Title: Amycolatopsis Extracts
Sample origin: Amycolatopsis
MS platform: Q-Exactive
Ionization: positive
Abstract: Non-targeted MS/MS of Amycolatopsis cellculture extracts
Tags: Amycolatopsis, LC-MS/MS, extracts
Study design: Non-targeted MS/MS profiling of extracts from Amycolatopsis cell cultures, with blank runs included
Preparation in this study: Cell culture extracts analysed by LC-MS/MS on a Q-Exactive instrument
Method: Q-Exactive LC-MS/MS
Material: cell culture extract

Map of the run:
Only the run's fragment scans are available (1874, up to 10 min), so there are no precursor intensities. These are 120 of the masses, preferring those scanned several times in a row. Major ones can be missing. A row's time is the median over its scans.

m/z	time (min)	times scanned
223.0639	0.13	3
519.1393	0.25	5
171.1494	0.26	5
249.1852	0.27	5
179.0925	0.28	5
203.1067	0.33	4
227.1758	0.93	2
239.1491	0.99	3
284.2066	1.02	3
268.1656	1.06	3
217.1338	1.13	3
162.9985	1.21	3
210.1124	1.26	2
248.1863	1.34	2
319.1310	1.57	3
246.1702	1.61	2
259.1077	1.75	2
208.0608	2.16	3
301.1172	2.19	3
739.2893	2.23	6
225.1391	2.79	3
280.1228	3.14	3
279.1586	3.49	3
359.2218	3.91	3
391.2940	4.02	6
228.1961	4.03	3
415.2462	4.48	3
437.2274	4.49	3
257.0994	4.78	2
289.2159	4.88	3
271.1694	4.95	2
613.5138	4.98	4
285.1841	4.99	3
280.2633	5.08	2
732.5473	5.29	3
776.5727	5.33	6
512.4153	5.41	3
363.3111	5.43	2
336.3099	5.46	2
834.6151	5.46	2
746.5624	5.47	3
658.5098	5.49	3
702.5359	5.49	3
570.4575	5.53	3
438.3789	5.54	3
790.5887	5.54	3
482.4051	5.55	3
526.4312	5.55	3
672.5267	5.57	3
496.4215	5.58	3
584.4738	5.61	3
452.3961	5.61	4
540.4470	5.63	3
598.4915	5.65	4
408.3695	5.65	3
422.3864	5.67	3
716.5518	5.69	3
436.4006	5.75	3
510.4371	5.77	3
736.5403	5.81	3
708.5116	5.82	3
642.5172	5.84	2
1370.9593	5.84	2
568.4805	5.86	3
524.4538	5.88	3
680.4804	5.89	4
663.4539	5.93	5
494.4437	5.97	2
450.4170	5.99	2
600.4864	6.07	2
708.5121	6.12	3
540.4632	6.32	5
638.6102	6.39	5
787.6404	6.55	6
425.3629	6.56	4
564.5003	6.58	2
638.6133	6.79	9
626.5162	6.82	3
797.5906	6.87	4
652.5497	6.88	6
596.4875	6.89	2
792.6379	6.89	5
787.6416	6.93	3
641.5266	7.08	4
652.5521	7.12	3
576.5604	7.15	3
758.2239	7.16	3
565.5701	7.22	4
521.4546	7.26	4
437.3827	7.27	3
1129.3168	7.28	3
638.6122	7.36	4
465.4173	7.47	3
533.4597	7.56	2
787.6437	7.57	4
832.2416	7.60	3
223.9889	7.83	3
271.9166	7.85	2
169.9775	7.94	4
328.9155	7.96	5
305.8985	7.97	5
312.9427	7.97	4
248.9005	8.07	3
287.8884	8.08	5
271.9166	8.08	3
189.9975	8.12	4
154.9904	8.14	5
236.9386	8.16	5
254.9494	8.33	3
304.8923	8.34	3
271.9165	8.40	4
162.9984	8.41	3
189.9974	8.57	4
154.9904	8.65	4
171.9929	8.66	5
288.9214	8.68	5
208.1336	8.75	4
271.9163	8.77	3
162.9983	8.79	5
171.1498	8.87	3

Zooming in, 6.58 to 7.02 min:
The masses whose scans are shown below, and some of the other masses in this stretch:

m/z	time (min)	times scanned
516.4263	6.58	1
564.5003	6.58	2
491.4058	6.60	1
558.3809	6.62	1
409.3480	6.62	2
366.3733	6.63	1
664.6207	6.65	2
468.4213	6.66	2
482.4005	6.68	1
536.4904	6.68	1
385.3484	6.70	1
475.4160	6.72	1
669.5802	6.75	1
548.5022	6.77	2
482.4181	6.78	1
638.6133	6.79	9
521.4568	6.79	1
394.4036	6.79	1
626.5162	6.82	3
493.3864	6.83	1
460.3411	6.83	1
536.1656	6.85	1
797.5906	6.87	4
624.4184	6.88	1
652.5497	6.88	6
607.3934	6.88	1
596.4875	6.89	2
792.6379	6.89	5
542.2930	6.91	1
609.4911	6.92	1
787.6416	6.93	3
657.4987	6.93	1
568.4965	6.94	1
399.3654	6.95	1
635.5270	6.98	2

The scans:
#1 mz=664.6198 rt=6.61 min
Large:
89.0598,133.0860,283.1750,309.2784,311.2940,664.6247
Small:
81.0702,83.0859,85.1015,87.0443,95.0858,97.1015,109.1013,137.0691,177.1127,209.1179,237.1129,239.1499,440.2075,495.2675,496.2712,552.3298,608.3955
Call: By mass alone: 95.0858 C7H11+, 89.0598 C4H9O2+, 83.0859 C6H11+, 81.0702 C6H9+. Often a marker: 89.0598 (polyethylene glycol unit); isomers are possible. No formula scored well. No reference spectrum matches.

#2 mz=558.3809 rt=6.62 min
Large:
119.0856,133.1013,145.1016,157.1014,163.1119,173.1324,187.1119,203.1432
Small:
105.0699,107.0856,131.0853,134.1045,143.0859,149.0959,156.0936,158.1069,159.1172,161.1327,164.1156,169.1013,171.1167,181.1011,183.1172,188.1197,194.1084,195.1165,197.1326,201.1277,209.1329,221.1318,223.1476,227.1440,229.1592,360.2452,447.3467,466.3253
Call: Candidate ion formulas, none certain: C33H52NO6+, score 0.59. If C33H52NO6+: fragments: 447.3467 C28H47O4+, 229.1592 C16H21O+, 227.1440 C16H19O+, 223.1476 C17H19+, 221.1318 C17H17+, 209.1329 C16H17+, 203.1432 C14H19O+, 201.1277 C14H17O+, 197.1326 C15H17+, 195.1165 C15H15+, 187.1119 C13H15O+, 183.1172 C14H15+, 181.1011 C14H13+, 173.1324 C13H17+, 171.1167 C13H15+, 169.1013 C13H13+, 163.1119 C11H15O+, 161.1327 C12H17+, 159.1172 C12H15+, 157.1014 C12H13+, 149.0959 C10H13O+, 145.1016 C11H13+, 143.0859 C11H11+, 133.1013 C10H13+, 131.0853 C10H11+, 119.0856 C9H11+, 107.0856 C8H11+, 105.0699 C8H9+. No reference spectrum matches.

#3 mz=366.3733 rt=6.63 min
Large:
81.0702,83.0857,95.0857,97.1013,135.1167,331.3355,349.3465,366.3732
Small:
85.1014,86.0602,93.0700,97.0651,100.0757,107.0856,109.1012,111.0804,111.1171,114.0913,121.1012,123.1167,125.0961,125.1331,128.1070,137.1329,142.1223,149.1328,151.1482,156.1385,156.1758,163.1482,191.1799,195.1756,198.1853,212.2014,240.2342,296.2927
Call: C24H48NO+; most likely C24H47NO as [M+H]+. No structure assigned.
Peak formulas, by exact mass:
  81.0702: C6H9+
  83.0857: C6H11+
  85.1014: C6H13+
  86.0602: C4H8NO+
  93.0700: C7H9+
  95.0857: C7H11+
  97.0651: C6H9O+
  97.1013: C7H13+
  100.0757: C5H10NO+
  107.0856: C8H11+
  109.1012: C8H13+
  111.0804: C7H11O+
  111.1171: C8H15+
  114.0913: C6H12NO+
  121.1012: C9H13+
  123.1167: C9H15+
  125.0961: C8H13O+
  125.1331: C9H17+
  128.1070: C7H14NO+
  135.1167: C10H15+
  137.1329: C10H17+
  142.1223: C8H16NO+
  149.1328: C11H17+
  151.1482: C11H19+
  156.1385: C9H18NO+
  156.1758: C10H22N+
  163.1482: C12H19+
  191.1799: C14H23+
  195.1756: C13H23O+
  198.1853: C12H24NO+
  212.2014: C13H26NO+
  331.3355: C24H43+ (loss of H2O + NH3)
  349.3465: C24H45O+ (loss of NH3)
  366.3732: C24H48NO+ (precursor)

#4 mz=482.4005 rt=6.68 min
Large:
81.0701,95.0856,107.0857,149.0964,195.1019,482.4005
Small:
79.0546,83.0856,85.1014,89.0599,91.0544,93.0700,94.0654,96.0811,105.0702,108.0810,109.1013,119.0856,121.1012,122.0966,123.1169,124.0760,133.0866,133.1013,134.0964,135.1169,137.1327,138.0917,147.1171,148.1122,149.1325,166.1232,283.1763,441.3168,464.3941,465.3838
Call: C32H52NO2+; most likely C32H51NO2 as [M+H]+. No structure assigned.
Peak formulas, by exact mass:
  79.0546: C6H7+
  81.0701: C6H9+
  83.0856: C6H11+
  85.1014: C6H13+
  91.0544: C7H7+
  93.0700: C7H9+
  94.0654: C6H8N+
  95.0856: C7H11+
  96.0811: C6H10N+
  105.0702: C8H9+
  107.0857: C8H11+
  108.0810: C7H10N+
  109.1013: C8H13+
  119.0856: C9H11+
  121.1012: C9H13+
  122.0966: C8H12N+
  123.1169: C9H15+
  124.0760: C7H10NO+
  133.1013: C10H13+
  134.0964: C9H12N+
  135.1169: C10H15+
  137.1327: C10H17+
  138.0917: C8H12NO+
  147.1171: C11H15+
  148.1122: C10H14N+
  149.0964: C10H13O+
  149.1325: C11H17+
  166.1232: C10H16NO+
  482.4005: C32H52NO2+ (precursor)

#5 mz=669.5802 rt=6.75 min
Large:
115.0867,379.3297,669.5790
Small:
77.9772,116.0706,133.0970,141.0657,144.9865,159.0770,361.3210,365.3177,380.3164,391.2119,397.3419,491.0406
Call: C39H77N2O6+; most likely C39H76N2O6 as [M+H]+. No structure assigned. Likely class: Carboxylic acids and derivatives.
Peak formulas, by exact mass:
  115.0867: C5H11N2O+
  116.0706: C5H10NO2+
  365.3177: C22H41N2O2+
  397.3419: C23H45N2O3+
  669.5790: C39H77N2O6+ (precursor)
Ranked candidates for C39H76N2O6 [M+H]+:
  CCCCCCCCCCCCCCCC(CC(=O)NC(CCCN)C(=O)O)OC(=O)CC(O)CCCCCCCCCCCCC (in silico) (6%)
  CC(C)CCCCCCCCCCCC(O)CC(=O)OC(CCCCCCCCCCCC(C)C)CC(=O)NC(CCCN)C(=O)O (in silico) (4%)
  other (90%)

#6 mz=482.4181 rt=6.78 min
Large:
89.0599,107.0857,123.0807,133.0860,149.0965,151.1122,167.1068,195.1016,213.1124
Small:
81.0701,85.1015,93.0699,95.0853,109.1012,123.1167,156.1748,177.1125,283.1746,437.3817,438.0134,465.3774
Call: By mass alone: 156.1748 C10H22N+, 151.1122 C10H15O+, 149.0965 C10H13O+, 123.1167 C9H15+, 123.0807 C8H11O+, 109.1012 C8H13+, 107.0857 C8H11+, 89.0599 C4H9O2+, 85.1015 C6H13+. Often a marker: 89.0599 (polyethylene glycol unit); isomers are possible. No formula scored well. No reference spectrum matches.

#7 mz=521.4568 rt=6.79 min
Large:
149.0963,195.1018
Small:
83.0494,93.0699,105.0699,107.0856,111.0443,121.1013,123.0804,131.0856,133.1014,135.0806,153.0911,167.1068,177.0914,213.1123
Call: Best ion formula, uncertain: C33H61O4+.
Peak formulas, by exact mass:
  83.0494: C5H7O+
  107.0856: C8H11+
  121.1013: C9H13+
  133.1014: C10H13+
  135.0806: C9H11O+
  149.0963: C10H13O+
  167.1068: C10H15O2+
  177.0914: C11H13O2+
  195.1018: C11H15O3+
  213.1123: C11H17O4+

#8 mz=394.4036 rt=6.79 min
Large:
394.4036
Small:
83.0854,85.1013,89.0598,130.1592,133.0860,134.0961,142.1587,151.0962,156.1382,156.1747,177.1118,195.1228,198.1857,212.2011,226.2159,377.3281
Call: Best ion formula, uncertain: C26H52NO+.
Peak formulas, by exact mass:
  83.0854: C6H11+
  85.1013: C6H13+
  130.1592: C8H20N+
  142.1587: C9H20N+
  156.1382: C9H18NO+
  156.1747: C10H22N+
  198.1857: C12H24NO+
  212.2011: C13H26NO+
  226.2159: C14H28NO+
  394.4036: C26H52NO+ (precursor)
Ranked candidates for C26H51NO [M+H]+:
  N,N-dibutyloctadec-9-enamide, CCCCCCCCC=CCCCCCCCC(=O)N(CCCC)CCCC (13%)
  N-octyloctadec-9-enamide, CCCCCCCCC=CCCCCCCCC(=O)NCCCCCCCC (3%)
  other (84%)

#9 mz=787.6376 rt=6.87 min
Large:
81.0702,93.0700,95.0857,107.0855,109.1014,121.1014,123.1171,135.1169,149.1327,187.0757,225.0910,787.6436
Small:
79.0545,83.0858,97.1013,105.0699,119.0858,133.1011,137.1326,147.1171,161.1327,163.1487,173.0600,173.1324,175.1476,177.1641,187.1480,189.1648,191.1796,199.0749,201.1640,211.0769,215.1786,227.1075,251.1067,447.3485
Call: C56H83O2+; most likely C56H82O2 as [M+H]+. No structure assigned. Likely class: Prenol lipids.
Peak formulas, by exact mass:
  79.0545: C6H7+
  81.0702: C6H9+
  83.0858: C6H11+
  93.0700: C7H9+
  95.0857: C7H11+
  97.1013: C7H13+
  105.0699: C8H9+
  107.0855: C8H11+
  109.1014: C8H13+
  119.0858: C9H11+
  121.1014: C9H13+
  123.1171: C9H15+
  133.1011: C10H13+
  135.1169: C10H15+
  137.1326: C10H17+
  147.1171: C11H15+
  149.1327: C11H17+
  161.1327: C12H17+
  163.1487: C12H19+
  173.1324: C13H17+
  175.1476: C13H19+
  187.0757: C12H11O2+
  187.1480: C14H19+
  225.0910: C15H13O2+
  227.1075: C15H15O2+
  251.1067: C17H15O2+
  787.6436: C56H83O2+ (precursor)
Ranked candidates for C56H82O2 [M+H]+:
  beta-dihydromenaquinone-9, CC(C)=CCCC(C)=CCCC(C)=CCCC(C)=CCCC(C)=CCCC(C)=CCCC(C)=CCCC(C)CCCC(C)=CCC1=C(C)C(=O)c2ccccc2C1=O (16%)
  other (84%)

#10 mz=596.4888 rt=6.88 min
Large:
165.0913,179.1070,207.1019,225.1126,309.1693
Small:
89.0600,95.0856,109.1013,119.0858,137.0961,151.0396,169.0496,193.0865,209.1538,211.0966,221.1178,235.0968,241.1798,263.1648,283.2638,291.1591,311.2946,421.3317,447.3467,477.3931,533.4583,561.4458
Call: C35H66NO6+; most likely C35H62O6 as [M+NH4]+. No structure assigned.
Peak formulas, by exact mass:
  119.0858: C9H11+
  137.0961: C9H13O+
  151.0396: C8H7O3+
  165.0913: C10H13O2+
  169.0496: C8H9O4+
  179.1070: C11H15O2+
  207.1019: C12H15O3+
  209.1538: C13H21O2+
  211.0966: C11H15O4+
  221.1178: C13H17O3+
  225.1126: C12H17O4+
  235.0968: C13H15O4+
  283.2638: C18H35O2+
  291.1591: C17H23O4+
  309.1693: C17H25O5+
  311.2946: C20H39O2+
  421.3317: C26H45O4+
  477.3931: C30H53O4+
  533.4583: C34H61O4+ (loss of CH5NO2)

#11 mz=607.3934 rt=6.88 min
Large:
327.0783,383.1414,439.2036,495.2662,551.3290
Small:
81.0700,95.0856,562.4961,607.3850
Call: C38H56O4P+; most likely C38H55O4P as [M+H]+. No structure assigned. Likely class: Organic phosphoric acids and derivatives.
Peak formulas, by exact mass:
  95.0856: C7H11+
  327.0783: C18H16O4P+
  383.1414: C22H24O4P+
  439.2036: C26H32O4P+
  495.2662: C30H40O4P+
  551.3290: C34H48O4P+ (loss of C4H8)
  607.3850: C38H56O4P+ (precursor)
Ranked candidates for C38H55O4P [M+H]+:
  CC(C)(C)c1ccc(OP(=O)(Oc2ccc(C(C)(C)C)cc2C(C)(C)C)Oc2ccc(C(C)(C)C)cc2C(C)(C)C)cc1 (in silico) (15%)
  (2-tert-butylphenyl) bis(2,4-ditert-butylphenyl) phosphate, CC(C)(C)c1ccc(OP(=O)(Oc2ccccc2C(C)(C)C)Oc2ccc(C(C)(C)C)cc2C(C)(C)C)c(C(C)(C)C)c1 (14%)
  other (71%)

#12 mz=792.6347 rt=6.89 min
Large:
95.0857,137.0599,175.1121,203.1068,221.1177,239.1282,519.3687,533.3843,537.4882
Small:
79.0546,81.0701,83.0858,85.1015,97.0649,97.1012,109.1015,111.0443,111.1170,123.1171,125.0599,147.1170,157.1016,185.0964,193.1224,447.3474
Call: By mass alone: 125.0599 C7H9O2+, 109.1015 C8H13+, 95.0857 C7H11+, 85.1015 C6H13+, 83.0858 C6H11+, 81.0701 C6H9+. No formula scored well. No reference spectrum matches.

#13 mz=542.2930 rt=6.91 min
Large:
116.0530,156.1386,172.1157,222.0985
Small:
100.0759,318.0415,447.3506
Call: By mass alone: 156.1386 C9H18NO+, 100.0759 C5H10NO+. No formula scored well. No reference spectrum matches.

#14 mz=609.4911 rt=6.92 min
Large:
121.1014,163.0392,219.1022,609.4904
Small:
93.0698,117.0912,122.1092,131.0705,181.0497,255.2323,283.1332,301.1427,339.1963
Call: Best ion formula, uncertain: C40H65O4+.
Peak formulas, by exact mass:
  93.0698: C7H9+
  121.1014: C9H13+
  163.0392: C9H7O3+
  181.0497: C9H9O4+
  219.1022: C13H15O3+
  283.1332: C18H19O3+
  301.1427: C18H21O4+
  339.1963: C22H27O3+
  609.4904: C40H65O4+ (precursor)

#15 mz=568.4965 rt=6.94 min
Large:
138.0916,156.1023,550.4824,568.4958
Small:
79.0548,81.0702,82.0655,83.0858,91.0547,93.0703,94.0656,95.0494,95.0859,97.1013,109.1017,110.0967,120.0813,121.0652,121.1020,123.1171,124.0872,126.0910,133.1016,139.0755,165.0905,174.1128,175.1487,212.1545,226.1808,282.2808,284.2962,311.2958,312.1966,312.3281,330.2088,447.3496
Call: The ion is C34H66NO5+.
Peak formulas, by exact mass:
  79.0548: C6H7+
  81.0702: C6H9+
  82.0655: C5H8N+
  83.0858: C6H11+
  91.0547: C7H7+
  93.0703: C7H9+
  94.0656: C6H8N+
  95.0494: C6H7O+
  95.0859: C7H11+
  109.1017: C8H13+
  110.0967: C7H12N+
  120.0813: C8H10N+
  121.0652: C8H9O+
  121.1020: C9H13+
  126.0910: C7H12NO+
  133.1016: C10H13+
  138.0916: C8H12NO+
  139.0755: C8H11O2+
  156.1023: C8H14NO2+
  165.0905: C10H13O2+
  174.1128: C8H16NO3+
  226.1808: C13H24NO2+
  282.2808: C18H36NO+
  284.2962: C18H38NO+
  311.2958: C20H39O2+
  550.4824: C34H64NO4+ (loss of H2O)
  568.4958: C34H66NO5+ (precursor)

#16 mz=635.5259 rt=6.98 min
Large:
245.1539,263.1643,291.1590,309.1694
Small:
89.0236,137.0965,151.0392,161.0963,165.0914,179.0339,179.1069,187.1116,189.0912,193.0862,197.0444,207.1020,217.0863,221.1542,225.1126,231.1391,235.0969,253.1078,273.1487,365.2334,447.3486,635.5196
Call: Best ion formula, uncertain: C39H71O6+.
Peak formulas, by exact mass:
  137.0965: C9H13O+
  165.0914: C10H13O2+
  189.0912: C12H13O2+
  207.1020: C12H15O3+
  235.0969: C13H15O4+
  245.1539: C16H21O2+
  253.1078: C13H17O5+
  263.1643: C16H23O3+
  273.1487: C17H21O3+
  291.1590: C17H23O4+
  309.1694: C17H25O5+
  635.5196: C39H71O6+ (precursor)

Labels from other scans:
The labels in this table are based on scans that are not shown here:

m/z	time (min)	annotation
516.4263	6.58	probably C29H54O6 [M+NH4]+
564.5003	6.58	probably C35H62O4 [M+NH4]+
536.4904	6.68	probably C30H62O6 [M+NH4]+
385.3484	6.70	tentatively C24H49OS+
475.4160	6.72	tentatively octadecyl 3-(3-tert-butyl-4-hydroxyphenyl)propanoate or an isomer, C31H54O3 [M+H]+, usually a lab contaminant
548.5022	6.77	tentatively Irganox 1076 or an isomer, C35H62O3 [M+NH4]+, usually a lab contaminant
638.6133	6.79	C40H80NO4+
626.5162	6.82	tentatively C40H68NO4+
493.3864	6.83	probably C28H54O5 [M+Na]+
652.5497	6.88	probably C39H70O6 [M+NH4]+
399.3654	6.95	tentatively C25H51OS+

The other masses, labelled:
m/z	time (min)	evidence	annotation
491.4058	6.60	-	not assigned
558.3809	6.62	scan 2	not assigned
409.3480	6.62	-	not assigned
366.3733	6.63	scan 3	probably C24H47NO [M+H]+
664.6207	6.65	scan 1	not assigned
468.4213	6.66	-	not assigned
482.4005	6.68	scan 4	probably C32H51NO2 [M+H]+
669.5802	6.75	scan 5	probably C39H76N2O6 [M+H]+
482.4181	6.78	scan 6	not assigned
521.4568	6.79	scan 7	tentatively C33H61O4+
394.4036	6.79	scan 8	tentatively C26H52NO+
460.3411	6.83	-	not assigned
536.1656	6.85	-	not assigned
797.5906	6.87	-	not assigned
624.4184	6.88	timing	probably [M+NH4]+ of the molecule that gives 607.3934 (C38H55O4P)
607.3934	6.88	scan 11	probably C38H55O4P [M+H]+
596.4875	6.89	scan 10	probably C35H62O6 [M+NH4]+
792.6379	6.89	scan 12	not assigned
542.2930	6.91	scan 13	not assigned
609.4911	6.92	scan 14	tentatively C40H65O4+
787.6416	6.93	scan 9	probably C56H82O2 [M+H]+
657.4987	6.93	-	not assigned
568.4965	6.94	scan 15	C34H66NO5+
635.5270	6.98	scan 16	tentatively C39H71O6+

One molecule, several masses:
- At 6.88 min, 2 masses probably come from one molecule, C38H55O4P: 607.3934 [M+H]+ and 624.4184 [M+NH4]+.